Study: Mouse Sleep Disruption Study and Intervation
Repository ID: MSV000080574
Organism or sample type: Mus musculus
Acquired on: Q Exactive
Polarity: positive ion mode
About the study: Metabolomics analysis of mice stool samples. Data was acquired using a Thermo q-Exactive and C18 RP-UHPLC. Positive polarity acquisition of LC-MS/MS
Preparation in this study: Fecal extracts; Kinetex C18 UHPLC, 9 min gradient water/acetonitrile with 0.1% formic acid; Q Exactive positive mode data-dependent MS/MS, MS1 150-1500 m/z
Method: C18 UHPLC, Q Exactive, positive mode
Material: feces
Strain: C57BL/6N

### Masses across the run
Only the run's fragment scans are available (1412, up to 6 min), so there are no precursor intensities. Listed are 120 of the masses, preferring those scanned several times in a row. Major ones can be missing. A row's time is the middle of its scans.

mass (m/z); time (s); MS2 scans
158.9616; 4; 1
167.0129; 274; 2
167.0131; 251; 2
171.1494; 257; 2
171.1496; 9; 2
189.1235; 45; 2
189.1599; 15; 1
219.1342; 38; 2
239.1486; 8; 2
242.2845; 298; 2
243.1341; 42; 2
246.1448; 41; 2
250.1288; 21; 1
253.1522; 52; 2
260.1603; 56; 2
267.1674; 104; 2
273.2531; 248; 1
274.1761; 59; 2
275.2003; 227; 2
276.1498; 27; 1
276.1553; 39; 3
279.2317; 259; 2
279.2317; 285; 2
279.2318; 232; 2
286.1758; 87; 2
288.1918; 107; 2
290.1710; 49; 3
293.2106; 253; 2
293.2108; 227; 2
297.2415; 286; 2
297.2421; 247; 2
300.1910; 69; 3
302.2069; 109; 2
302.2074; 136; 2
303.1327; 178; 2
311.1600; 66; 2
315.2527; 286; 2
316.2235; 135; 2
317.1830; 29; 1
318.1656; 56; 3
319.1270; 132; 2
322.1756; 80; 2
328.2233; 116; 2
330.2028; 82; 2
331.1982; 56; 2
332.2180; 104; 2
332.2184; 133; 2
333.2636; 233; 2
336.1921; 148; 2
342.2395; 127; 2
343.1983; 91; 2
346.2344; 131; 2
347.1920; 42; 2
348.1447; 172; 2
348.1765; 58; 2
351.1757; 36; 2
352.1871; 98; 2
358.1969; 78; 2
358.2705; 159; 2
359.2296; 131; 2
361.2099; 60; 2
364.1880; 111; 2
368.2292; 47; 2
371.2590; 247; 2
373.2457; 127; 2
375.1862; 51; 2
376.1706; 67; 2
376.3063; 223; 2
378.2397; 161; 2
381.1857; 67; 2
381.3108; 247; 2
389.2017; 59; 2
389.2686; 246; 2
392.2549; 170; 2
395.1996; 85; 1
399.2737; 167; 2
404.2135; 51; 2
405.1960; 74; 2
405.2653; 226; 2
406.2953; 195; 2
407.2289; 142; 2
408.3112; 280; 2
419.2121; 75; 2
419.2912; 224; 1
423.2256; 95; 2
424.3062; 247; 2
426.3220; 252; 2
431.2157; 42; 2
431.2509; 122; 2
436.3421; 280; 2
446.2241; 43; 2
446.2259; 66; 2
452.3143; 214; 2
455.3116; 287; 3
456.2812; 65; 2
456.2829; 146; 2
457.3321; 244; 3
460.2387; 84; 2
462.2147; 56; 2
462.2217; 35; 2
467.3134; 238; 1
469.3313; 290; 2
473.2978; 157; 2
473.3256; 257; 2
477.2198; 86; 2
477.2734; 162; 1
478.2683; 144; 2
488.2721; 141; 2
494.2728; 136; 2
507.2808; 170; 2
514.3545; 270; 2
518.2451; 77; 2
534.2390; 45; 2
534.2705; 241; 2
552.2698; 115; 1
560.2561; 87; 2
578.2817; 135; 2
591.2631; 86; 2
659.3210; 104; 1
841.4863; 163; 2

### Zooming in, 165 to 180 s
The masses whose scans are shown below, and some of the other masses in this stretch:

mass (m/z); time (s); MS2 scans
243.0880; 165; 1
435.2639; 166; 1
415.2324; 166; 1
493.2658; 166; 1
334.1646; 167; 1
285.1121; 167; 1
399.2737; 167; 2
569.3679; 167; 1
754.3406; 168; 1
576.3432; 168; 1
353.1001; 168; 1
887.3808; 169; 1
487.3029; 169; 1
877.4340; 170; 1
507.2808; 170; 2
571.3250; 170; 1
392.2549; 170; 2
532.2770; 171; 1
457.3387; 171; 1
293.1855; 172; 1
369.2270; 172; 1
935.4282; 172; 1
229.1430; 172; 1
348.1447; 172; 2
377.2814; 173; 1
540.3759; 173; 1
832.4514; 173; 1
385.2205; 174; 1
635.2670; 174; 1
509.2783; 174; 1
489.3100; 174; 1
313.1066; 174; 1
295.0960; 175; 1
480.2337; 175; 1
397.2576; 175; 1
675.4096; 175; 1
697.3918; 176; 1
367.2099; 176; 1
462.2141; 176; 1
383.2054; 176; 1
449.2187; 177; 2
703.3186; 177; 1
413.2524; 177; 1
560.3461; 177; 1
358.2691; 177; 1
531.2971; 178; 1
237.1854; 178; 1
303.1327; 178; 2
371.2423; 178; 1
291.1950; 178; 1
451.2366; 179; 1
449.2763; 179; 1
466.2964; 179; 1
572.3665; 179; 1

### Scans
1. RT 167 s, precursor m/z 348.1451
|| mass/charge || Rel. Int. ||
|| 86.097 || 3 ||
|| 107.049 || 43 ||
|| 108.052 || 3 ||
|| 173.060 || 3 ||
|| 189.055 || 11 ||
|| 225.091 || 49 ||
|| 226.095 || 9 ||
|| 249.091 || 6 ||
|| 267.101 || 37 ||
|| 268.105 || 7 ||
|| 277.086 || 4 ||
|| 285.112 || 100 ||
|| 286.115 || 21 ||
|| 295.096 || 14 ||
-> C18H22NO6+; most likely C18H18O6 as [M+NH4]+. No structure assigned. Estimated probability 0.99.
Peaks:
- 107.049 C7H7O+
- 189.055 C11H9O3+ loss of C7H13NO3
- 225.091 C15H13O2+ loss of C3H9NO4
- 249.091 C17H13O2+
- 267.101 C17H15O3+
- 285.112 C17H17O4+ loss of CH5NO2
- 295.096 C18H15O4+ loss of 2 H2O + NH3

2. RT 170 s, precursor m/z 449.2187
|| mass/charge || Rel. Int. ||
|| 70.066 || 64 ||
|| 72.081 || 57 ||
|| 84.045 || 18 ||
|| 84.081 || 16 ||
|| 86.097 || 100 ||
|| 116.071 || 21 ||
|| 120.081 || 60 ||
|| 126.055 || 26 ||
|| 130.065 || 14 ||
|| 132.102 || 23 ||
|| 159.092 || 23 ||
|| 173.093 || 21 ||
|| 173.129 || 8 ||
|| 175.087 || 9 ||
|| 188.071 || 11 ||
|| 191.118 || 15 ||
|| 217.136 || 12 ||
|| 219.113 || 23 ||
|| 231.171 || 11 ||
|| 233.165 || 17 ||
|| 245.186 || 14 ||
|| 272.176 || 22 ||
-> [M+H]+ of C22H32N4O4S; a weak lead is CSCCC(NC(=O)C(Cc1c[nH]c2ccccc12)NC(=O)C(N)CC(C)C)C(=O)O or something close to it. Estimated probability 0.51.
Peaks:
- 70.066 C4H8N+
- 72.081 C4H10N+
- 84.045 C4H6NO+
- 84.081 C5H10N+
- 86.097 C5H12N+
- 116.071 C5H10NO2+
- 126.055 C6H8NO2+
- 130.065 C9H8N+
- 132.102 C6H14NO2+
- 159.092 C10H11N2+
- 173.093 C7H13N2O3+
- 173.129 C8H17N2O2+
- 175.087 C10H11N2O+
- 188.071 C11H10NO2+
- 191.118 C11H15N2O+
- 217.136 C10H21N2OS+
- 219.113 C12H15N2O2+
- 231.171 C11H23N2O3+
- 233.165 C14H21N2O+
- 245.186 C12H25N2O3+
- 272.176 C16H22N3O+ loss of C6H11NO3S

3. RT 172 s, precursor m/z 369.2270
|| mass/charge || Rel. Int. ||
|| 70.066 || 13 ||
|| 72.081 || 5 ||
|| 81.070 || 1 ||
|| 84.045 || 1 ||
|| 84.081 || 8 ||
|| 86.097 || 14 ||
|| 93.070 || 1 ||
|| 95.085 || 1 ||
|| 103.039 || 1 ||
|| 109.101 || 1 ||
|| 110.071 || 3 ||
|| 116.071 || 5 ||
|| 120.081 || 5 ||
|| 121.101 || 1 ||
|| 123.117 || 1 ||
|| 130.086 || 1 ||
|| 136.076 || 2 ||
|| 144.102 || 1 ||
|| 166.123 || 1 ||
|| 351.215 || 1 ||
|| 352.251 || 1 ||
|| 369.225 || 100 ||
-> By mass alone: 123.117 C9H15+, 121.101 C9H13+, 116.071 C5H10NO2+, 109.101 C8H13+, 103.039 C4H7O3+, 95.085 C7H11+, 93.070 C7H9+, 86.097 C5H12N+, 84.081 C5H10N+, 84.045 C4H6NO+, 81.070 C6H9+, 72.081 C4H10N+, 70.066 C4H8N+. Possible markers: 86.097 (leucine or isoleucine immonium), 84.081 (lysine or pipecolate immonium), 70.066 (proline immonium). No formula scored well. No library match.

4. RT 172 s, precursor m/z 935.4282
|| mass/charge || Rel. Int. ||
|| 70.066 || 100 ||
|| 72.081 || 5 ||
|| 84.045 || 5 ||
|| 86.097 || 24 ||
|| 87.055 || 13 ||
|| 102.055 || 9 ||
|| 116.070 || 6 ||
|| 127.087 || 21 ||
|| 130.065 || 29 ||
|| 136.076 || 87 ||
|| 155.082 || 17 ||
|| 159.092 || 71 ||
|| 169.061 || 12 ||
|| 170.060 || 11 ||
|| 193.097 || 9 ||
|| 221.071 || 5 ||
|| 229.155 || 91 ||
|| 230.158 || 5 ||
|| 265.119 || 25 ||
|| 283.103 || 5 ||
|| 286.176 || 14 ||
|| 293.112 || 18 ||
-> Tentative composition C44H59N10O13+. Estimated probability 0.71.
Peaks:
- 70.066 C4H8N+
- 72.081 C4H10N+
- 84.045 C4H6NO+
- 86.097 C5H12N+
- 87.055 C3H7N2O+
- 102.055 C4H8NO2+
- 116.070 C5H10NO2+
- 127.087 C6H11N2O+
- 130.065 C9H8N+
- 136.076 C8H10NO+
- 155.082 C7H11N2O2+
- 159.092 C10H11N2+
- 169.061 C7H9N2O3+
- 170.060 C11H8NO+
- 193.097 C10H13N2O2+
- 221.071 C14H9N2O+
- 229.155 C11H21N2O3+

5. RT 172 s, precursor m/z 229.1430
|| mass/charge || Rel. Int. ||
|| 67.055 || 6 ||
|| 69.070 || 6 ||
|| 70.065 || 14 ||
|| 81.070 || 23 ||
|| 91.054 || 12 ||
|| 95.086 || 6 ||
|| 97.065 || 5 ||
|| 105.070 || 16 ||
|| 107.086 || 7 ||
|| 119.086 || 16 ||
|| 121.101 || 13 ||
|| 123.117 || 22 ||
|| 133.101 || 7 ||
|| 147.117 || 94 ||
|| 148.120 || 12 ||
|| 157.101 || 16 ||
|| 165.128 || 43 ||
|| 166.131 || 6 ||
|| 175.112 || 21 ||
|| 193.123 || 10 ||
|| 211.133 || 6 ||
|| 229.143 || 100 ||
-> Losses from the precursor: 2 H2O to 193.123, 3 H2O to 175.112, CH2O2 + H2O to 165.128. By mass alone: 123.117 C9H15+, 121.101 C9H13+, 107.086 C8H11+, 95.086 C7H11+, 81.070 C6H9+, 70.065 C4H8N+, 69.070 C5H9+, 67.055 C5H7+. No formula scored well. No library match.

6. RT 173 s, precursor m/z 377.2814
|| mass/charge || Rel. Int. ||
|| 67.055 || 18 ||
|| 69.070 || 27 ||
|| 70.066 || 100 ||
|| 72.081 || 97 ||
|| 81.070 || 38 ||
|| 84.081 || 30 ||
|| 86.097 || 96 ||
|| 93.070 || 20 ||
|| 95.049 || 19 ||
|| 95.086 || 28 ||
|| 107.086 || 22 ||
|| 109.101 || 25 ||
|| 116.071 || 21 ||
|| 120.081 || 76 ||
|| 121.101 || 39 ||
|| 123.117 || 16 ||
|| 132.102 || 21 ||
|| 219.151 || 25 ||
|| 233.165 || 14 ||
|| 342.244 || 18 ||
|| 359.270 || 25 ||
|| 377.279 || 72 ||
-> Tentative composition C22H37N2O3+. A better scan would help confirm this. Estimated probability 0.66.
Peaks:
- 67.055 C5H7+
- 69.070 C5H9+
- 70.066 C4H8N+
- 72.081 C4H10N+
- 81.070 C6H9+
- 84.081 C5H10N+
- 86.097 C5H12N+
- 93.070 C7H9+
- 95.049 C6H7O+
- 95.086 C7H11+
- 107.086 C8H11+
- 109.101 C8H13+
- 116.071 C5H10NO2+
- 121.101 C9H13+
- 123.117 C9H15+
- 132.102 C6H14NO2+
- 219.151 C13H19N2O+ loss of C9H18O2
- 233.165 C14H21N2O+ loss of C8H16O2
- 342.244 C22H32NO2+ loss of H2O + NH3
- 359.270 C22H35N2O2+ loss of H2O
- 377.279 C22H37N2O3+ precursor

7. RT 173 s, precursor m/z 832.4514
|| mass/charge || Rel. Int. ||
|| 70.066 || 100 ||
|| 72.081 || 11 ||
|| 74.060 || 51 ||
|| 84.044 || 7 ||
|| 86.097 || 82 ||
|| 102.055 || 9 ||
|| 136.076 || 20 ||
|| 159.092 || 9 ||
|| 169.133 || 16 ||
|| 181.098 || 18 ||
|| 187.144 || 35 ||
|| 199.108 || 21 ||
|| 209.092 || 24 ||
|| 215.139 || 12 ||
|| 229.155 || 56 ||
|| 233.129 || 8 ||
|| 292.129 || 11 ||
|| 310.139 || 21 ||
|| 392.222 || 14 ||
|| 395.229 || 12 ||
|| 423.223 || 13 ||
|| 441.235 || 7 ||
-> By mass alone: 102.055 C4H8NO2+, 86.097 C5H12N+, 84.044 C4H6NO+, 74.060 C3H8NO+, 72.081 C4H10N+, 70.066 C4H8N+. Possible markers: 86.097 (leucine or isoleucine immonium), 70.066 (proline immonium). No formula scored well. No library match.

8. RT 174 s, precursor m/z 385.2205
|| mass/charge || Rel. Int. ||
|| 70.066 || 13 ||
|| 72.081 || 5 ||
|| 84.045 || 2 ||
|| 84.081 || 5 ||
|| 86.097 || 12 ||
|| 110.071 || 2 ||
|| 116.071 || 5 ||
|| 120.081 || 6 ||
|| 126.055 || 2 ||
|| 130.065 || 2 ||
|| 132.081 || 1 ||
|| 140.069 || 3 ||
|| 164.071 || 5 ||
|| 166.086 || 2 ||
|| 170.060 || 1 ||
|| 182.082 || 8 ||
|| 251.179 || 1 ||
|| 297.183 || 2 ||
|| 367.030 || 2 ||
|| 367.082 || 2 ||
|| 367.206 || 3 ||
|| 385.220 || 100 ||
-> By mass alone: 132.081 C9H10N+, 130.065 C9H8N+, 116.071 C5H10NO2+, 86.097 C5H12N+, 84.081 C5H10N+, 84.045 C4H6NO+, 72.081 C4H10N+, 70.066 C4H8N+. Possible markers: 86.097 (leucine or isoleucine immonium), 84.081 (lysine or pipecolate immonium), 70.066 (proline immonium). No formula scored well. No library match.

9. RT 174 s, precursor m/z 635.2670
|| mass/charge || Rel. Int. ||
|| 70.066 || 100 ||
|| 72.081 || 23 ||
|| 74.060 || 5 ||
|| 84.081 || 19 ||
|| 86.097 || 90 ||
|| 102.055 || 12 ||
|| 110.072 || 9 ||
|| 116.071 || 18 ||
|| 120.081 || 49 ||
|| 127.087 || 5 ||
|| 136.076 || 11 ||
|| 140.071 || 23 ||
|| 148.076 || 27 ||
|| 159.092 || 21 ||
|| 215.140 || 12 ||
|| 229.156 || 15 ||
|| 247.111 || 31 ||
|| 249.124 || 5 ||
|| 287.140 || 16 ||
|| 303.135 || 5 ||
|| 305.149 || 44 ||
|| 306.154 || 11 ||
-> Tentative composition C26H48N2NaO10S2+. Another ion of the same compound would help confirm this. Estimated probability 0.66.
Peaks:
- 70.066 C4H8N+
- 72.081 C4H10N+
- 74.060 C3H8NO+
- 84.081 C5H10N+
- 86.097 C5H12N+
- 102.055 C4H8NO2+
- 116.071 C5H10NO2+
- 127.087 C6H11N2O+
- 136.076 C8H10NO+
- 140.071 C7H10NO2+
- 148.076 C9H10NO+
- 159.092 C10H11N2+

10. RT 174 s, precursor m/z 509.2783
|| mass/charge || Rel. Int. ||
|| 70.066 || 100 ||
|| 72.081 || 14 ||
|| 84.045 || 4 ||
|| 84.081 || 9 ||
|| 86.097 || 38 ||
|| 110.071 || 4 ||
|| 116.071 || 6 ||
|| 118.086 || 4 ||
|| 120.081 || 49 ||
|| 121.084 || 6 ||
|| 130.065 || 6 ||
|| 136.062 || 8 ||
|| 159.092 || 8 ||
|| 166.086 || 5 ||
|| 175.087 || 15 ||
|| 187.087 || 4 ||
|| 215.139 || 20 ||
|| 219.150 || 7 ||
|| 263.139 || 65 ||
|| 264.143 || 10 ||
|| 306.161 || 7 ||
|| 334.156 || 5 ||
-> By mass alone: 130.065 C9H8N+, 116.071 C5H10NO2+, 86.097 C5H12N+, 84.081 C5H10N+, 72.081 C4H10N+, 70.066 C4H8N+. Possible markers: 86.097 (leucine or isoleucine immonium), 70.066 (proline immonium). No formula scored well. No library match.

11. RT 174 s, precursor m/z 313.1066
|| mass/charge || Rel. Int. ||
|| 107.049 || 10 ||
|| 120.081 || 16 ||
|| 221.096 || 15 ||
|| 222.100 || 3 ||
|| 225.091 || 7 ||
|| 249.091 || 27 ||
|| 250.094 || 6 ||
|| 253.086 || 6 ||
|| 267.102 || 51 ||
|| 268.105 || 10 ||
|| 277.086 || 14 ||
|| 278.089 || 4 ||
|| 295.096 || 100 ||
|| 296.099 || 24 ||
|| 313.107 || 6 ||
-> Appears at about the same time as scan 1, and together they fit one molecule, C18H18O6, as [M+NH4]+ there and [M+H-H2O]+ here. From this scan alone: Losses from the precursor: H2O to 295.096, 2 H2O to 277.086, CH2O2 to 267.102, CH2O2 + H2O to 249.091. No formula scored well. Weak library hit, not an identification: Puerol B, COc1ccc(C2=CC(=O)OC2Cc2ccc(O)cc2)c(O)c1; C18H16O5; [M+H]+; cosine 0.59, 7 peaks.

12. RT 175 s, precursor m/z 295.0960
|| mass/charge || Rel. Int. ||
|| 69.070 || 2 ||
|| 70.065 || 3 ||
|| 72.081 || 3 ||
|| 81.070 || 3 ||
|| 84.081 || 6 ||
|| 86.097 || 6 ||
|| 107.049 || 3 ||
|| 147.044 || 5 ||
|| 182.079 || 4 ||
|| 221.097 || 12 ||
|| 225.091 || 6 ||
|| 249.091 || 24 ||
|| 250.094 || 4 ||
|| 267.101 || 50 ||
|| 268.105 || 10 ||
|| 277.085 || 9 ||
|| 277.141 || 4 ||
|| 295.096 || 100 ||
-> Elutes with scan 1, and together they fit one molecule, C18H18O6, as [M+NH4]+ there and [M+H-2H2O]+ here. From this scan alone: Losses from the precursor: H2O to 277.085, CO to 267.101, CH2O2 to 249.091, C2H2O3 to 221.097. By mass alone: 86.097 C5H12N+, 84.081 C5H10N+, 81.070 C6H9+, 72.081 C4H10N+, 70.065 C4H8N+. Ranked ion formulas (unconfirmed): C13H16ClN4O2+ 0.38; C10H19N2O6S+ 0.27. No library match.

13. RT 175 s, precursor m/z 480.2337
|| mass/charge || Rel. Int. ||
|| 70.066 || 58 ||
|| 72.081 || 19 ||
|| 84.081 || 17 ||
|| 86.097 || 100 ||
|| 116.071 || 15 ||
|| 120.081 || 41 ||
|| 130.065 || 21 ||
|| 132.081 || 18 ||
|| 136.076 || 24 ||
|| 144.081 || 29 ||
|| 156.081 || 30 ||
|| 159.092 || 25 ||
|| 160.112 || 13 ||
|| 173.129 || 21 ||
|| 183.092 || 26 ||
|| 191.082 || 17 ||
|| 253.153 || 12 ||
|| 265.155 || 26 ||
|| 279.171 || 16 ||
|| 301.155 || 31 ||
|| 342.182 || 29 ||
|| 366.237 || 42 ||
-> Tentative composition C23H34N3O8+. A better scan would help confirm this. Estimated probability 0.72.
Peaks:
- 70.066 C4H8N+
- 72.081 C4H10N+
- 84.081 C5H10N+
- 86.097 C5H12N+
- 116.071 C5H10NO2+
- 130.065 C9H8N+
- 132.081 C9H10N+
- 136.076 C8H10NO+
- 144.081 C10H10N+
- 156.081 C11H10N+
- 159.092 C10H11N2+
- 160.112 C11H14N+
- 173.129 C8H17N2O2+
- 183.092 C12H11N2+
- 191.082 C10H11N2O2+
- 265.155 C14H21N2O3+
- 279.171 C15H23N2O3+
- 301.155 C17H21N2O3+ loss of C6H13NO5
- 342.182 C19H24N3O3+ loss of C4H10O5
- 366.237 C19H32N3O4+ loss of C4H2O4

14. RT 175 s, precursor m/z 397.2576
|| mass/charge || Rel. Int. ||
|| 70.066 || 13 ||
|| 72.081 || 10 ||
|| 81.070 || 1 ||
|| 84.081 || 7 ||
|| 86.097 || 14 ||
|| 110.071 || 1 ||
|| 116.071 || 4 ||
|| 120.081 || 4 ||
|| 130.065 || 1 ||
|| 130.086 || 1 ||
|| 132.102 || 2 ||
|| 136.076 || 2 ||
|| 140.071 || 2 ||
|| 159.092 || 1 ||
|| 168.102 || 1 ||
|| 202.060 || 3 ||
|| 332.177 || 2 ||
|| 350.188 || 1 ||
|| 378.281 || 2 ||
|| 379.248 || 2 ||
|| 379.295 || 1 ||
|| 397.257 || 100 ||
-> Losses from the precursor: H2O to 379.248. By mass alone: 130.065 C9H8N+, 116.071 C5H10NO2+, 86.097 C5H12N+, 84.081 C5H10N+, 81.070 C6H9+, 72.081 C4H10N+, 70.066 C4H8N+. Possible markers: 86.097 (leucine or isoleucine immonium), 84.081 (lysine or pipecolate immonium), 70.066 (proline immonium). No formula scored well. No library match.

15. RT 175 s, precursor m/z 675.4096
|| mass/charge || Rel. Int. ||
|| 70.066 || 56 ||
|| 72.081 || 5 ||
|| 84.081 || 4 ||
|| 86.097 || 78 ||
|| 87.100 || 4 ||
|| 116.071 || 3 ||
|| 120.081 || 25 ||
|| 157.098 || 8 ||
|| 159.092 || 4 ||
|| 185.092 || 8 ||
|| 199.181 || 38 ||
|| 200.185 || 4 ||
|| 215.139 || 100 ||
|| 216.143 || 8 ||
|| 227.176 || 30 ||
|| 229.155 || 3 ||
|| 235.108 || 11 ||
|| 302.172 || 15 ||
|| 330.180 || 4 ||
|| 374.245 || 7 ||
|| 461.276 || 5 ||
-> By mass alone: 86.097 C5H12N+, 70.066 C4H8N+. Possible markers: 86.097 (leucine or isoleucine immonium), 70.066 (proline immonium). No formula scored well. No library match.

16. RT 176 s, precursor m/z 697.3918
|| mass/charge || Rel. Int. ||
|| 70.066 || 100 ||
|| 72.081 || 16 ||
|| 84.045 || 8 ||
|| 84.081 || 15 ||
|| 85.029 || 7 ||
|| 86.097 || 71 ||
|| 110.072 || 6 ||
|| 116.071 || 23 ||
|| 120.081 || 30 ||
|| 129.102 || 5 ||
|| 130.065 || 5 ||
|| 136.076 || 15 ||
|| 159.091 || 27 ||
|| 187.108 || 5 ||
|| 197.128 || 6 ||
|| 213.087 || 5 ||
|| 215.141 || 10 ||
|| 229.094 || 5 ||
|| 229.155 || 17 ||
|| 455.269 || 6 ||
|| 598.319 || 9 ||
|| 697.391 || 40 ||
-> Tentative composition C36H53N6O8+. Another ion of the same compound would help confirm this. Estimated probability 0.60.
Peaks:
- 70.066 C4H8N+
- 72.081 C4H10N+
- 84.045 C4H6NO+
- 84.081 C5H10N+
- 85.029 C4H5O2+
- 86.097 C5H12N+
- 110.072 C5H8N3+
- 116.071 C5H10NO2+
- 129.102 C6H13N2O+
- 130.065 C9H8N+
- 136.076 C8H10NO+
- 159.091 C10H11N2+
- 187.108 C8H15N2O3+
- 197.128 C10H17N2O2+
- 213.087 C9H13N2O4+
- 229.094 C8H13N4O4+
- 229.155 C11H21N2O3+
- 697.391 C36H53N6O8+ precursor

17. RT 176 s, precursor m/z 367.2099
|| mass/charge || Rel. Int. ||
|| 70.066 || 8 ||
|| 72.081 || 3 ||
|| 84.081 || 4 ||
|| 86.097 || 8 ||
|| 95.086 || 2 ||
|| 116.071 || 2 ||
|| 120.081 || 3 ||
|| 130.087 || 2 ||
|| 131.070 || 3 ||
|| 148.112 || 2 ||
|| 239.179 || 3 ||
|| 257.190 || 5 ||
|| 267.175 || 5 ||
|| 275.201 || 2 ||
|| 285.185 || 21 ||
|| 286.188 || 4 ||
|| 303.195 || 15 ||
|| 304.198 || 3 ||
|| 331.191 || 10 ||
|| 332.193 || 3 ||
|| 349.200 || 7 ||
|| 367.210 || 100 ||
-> Losses from the precursor: H2O to 349.200, 2 H2O to 331.191, CH2O2 + H2O to 303.195. By mass alone: 148.112 C10H14N+, 116.071 C5H10NO2+, 95.086 C7H11+, 86.097 C5H12N+, 84.081 C5H10N+, 72.081 C4H10N+, 70.066 C4H8N+. Possible markers: 86.097 (leucine or isoleucine immonium), 84.081 (lysine or pipecolate immonium), 70.066 (proline immonium). No formula scored well. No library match.

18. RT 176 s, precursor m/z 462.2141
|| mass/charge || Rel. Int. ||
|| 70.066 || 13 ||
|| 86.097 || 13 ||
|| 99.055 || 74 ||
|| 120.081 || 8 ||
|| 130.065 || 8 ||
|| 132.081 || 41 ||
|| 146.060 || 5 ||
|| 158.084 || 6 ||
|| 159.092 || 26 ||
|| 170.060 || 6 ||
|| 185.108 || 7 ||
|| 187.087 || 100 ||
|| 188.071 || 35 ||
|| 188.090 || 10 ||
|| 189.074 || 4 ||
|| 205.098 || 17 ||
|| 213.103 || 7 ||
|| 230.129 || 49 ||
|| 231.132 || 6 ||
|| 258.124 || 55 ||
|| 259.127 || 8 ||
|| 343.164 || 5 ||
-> Likely CC(N)C(=O)NC(Cc1c[nH]c2ccccc12)C(=O)NC(Cc1c[nH]c2ccccc12)C(=O)O or a close isomer (C25H27N5O4, [M+H]+). Estimated probability 0.74. Class: Polypeptides.
Peaks:
- 70.066 C4H8N+
- 86.097 C5H12N+
- 99.055 C4H7N2O+
- 130.065 C9H8N+
- 132.081 C9H10N+
- 146.060 C9H8NO+
- 159.092 C10H11N2+
- 170.060 C11H8NO+
- 185.108 C12H13N2+
- 187.087 C11H11N2O+
- 188.071 C11H10NO2+
- 205.098 C11H13N2O2+
- 213.103 C13H13N2O+
- 230.129 C13H16N3O+
- 258.124 C14H16N3O2+

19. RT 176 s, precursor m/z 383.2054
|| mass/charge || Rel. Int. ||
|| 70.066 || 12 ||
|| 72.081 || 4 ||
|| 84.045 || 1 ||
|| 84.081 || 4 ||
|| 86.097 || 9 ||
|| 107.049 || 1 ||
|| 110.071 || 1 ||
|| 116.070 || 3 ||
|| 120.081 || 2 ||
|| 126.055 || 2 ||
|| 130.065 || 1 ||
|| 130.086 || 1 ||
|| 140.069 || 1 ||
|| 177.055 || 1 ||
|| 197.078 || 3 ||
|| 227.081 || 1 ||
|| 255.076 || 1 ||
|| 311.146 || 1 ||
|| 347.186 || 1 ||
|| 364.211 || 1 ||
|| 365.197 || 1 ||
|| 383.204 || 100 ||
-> By mass alone: 130.065 C9H8N+, 116.070 C5H10NO2+, 86.097 C5H12N+, 84.081 C5H10N+, 84.045 C4H6NO+, 72.081 C4H10N+, 70.066 C4H8N+. Possible markers: 86.097 (leucine or isoleucine immonium), 84.081 (lysine or pipecolate immonium), 70.066 (proline immonium). No formula scored well. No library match.

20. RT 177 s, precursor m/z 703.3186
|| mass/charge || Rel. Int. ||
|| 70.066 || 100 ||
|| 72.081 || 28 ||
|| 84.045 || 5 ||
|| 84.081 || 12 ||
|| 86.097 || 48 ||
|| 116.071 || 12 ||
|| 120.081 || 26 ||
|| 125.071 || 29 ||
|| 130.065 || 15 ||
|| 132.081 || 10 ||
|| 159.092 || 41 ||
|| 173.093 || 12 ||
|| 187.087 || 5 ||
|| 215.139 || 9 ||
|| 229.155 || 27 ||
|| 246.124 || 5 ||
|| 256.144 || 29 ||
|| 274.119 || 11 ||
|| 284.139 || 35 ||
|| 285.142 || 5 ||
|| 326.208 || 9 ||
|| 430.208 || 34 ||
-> By mass alone: 132.081 C9H10N+, 130.065 C9H8N+, 116.071 C5H10NO2+, 86.097 C5H12N+, 84.081 C5H10N+, 84.045 C4H6NO+, 72.081 C4H10N+, 70.066 C4H8N+. Possible markers: 130.065 (indole methylene), 86.097 (leucine or isoleucine immonium), 70.066 (proline immonium). No formula scored well. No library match.

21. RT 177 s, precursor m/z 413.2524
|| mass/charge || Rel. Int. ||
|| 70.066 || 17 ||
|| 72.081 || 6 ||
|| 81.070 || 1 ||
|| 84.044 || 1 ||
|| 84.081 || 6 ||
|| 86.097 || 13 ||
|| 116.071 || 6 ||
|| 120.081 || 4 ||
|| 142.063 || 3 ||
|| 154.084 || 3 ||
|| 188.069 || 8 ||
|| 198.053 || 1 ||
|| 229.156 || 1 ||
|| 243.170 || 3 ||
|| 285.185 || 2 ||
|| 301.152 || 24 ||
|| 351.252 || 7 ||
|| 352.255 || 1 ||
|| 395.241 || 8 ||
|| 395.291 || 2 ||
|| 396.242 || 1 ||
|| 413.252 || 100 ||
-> Losses from the precursor: H2O to 395.241. By mass alone: 116.071 C5H10NO2+, 86.097 C5H12N+, 84.081 C5H10N+, 84.044 C4H6NO+, 81.070 C6H9+, 72.081 C4H10N+, 70.066 C4H8N+. Possible markers: 86.097 (leucine or isoleucine immonium), 84.081 (lysine or pipecolate immonium), 70.066 (proline immonium). No formula scored well. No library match.

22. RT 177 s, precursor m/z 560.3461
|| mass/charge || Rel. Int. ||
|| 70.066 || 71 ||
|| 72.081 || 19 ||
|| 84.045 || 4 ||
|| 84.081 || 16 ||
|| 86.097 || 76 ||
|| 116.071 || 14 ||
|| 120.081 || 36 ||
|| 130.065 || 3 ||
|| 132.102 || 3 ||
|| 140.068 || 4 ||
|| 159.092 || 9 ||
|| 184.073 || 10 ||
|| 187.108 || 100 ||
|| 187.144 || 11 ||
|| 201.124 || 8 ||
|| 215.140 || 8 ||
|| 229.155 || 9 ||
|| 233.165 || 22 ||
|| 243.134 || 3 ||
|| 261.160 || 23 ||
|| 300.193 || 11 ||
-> By mass alone: 116.071 C5H10NO2+, 86.097 C5H12N+, 84.081 C5H10N+, 72.081 C4H10N+, 70.066 C4H8N+. Possible markers: 84.081 (lysine or pipecolate immonium), 70.066 (proline immonium). No formula scored well. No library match.

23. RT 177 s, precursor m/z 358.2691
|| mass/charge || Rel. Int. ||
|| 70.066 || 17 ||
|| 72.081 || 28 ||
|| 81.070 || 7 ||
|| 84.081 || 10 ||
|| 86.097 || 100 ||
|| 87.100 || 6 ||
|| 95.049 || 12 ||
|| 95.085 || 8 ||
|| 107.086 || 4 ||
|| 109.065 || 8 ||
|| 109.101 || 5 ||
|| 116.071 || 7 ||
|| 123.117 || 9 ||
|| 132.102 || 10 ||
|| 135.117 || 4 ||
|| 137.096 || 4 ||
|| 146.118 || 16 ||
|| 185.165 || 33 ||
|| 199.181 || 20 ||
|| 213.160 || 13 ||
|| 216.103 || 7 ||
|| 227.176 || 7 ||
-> By mass alone: 123.117 C9H15+, 116.071 C5H10NO2+, 109.101 C8H13+, 95.085 C7H11+, 86.097 C5H12N+, 84.081 C5H10N+, 81.070 C6H9+, 72.081 C4H10N+, 70.066 C4H8N+. Possible markers: 86.097 (leucine or isoleucine immonium), 70.066 (proline immonium). Ranked ion formulas (unconfirmed): C18H36N3O4+ 0.28. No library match.

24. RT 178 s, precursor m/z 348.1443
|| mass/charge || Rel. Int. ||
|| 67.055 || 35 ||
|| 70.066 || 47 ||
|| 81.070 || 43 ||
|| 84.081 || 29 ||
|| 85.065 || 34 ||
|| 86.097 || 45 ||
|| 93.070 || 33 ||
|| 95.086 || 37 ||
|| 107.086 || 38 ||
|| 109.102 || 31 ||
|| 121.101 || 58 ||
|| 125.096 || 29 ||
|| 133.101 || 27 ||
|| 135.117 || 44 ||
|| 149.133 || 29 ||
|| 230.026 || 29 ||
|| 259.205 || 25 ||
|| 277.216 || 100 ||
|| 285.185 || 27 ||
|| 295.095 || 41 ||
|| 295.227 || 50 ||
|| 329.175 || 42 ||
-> Tentative composition C18H22NO6+. Estimated probability 0.78.
Peaks:
- 67.055 C5H7+
- 81.070 C6H9+
- 85.065 C5H9O+
- 93.070 C7H9+
- 95.086 C7H11+
- 107.086 C8H11+
- 109.102 C8H13+
- 121.101 C9H13+
- 125.096 C8H13O+
- 133.101 C10H13+
- 135.117 C10H15+
- 149.133 C11H17+ loss of C7H5NO6
- 295.095 C18H15O4+ loss of 2 H2O + NH3

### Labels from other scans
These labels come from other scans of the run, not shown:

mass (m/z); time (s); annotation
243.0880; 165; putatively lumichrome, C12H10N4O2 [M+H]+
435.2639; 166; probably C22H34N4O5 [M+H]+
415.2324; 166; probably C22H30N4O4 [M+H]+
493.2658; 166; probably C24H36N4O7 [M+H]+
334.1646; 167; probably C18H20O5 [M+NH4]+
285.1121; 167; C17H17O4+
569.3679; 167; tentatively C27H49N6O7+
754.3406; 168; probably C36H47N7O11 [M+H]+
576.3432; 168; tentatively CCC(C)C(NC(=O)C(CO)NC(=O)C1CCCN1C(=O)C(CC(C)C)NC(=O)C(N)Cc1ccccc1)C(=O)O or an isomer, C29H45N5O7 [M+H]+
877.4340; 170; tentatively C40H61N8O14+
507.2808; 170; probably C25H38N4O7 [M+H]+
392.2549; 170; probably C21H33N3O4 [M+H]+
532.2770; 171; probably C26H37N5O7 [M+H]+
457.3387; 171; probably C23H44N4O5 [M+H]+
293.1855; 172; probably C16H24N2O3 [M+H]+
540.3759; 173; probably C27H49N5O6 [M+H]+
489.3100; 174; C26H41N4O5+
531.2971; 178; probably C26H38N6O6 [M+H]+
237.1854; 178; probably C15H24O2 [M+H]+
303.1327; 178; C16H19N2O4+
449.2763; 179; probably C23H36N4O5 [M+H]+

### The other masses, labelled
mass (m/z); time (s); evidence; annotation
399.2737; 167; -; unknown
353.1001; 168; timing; probably [M+Na]+ of the molecule that gives 348.1447 (C18H18O6)
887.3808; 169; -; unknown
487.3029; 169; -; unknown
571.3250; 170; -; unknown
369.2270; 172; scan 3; unknown
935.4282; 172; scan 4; tentatively C44H59N10O13+
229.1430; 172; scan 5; unknown
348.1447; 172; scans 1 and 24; probably C18H18O6 [M+NH4]+
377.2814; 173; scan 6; tentatively C22H37N2O3+
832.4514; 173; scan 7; unknown
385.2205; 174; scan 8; unknown
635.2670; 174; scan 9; tentatively C26H48N2NaO10S2+
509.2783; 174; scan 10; unknown
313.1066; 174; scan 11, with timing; probably [M+H-H2O]+ of the molecule that gives 348.1447 (C18H18O6)
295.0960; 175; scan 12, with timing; probably [M+H-2H2O]+ of the molecule that gives 348.1447 (C18H18O6)
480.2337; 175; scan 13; tentatively C23H34N3O8+
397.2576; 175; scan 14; unknown
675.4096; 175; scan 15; unknown
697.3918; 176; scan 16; tentatively C36H53N6O8+
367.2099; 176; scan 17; unknown
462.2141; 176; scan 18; likely CC(N)C(=O)NC(Cc1c[nH]c2ccccc12)C(=O)NC(Cc1c[nH]c2ccccc12)C(=O)O or an isomer, C25H27N5O4 [M+H]+
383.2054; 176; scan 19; unknown
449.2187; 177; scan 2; tentatively CSCCC(NC(=O)C(Cc1c[nH]c2ccccc12)NC(=O)C(N)CC(C)C)C(=O)O or an isomer, C22H32N4O4S [M+H]+
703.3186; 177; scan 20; unknown
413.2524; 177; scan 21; unknown
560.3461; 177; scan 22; unknown
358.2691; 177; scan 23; unknown
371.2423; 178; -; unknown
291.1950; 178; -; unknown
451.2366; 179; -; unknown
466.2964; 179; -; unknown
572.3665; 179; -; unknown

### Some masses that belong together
- At 172 s, 4 masses probably come from one molecule, C18H18O6: 348.1447 [M+NH4]+, 353.1001 [M+Na]+, 313.1066 [M+H-H2O]+ and 295.0960 [M+H-2H2O]+.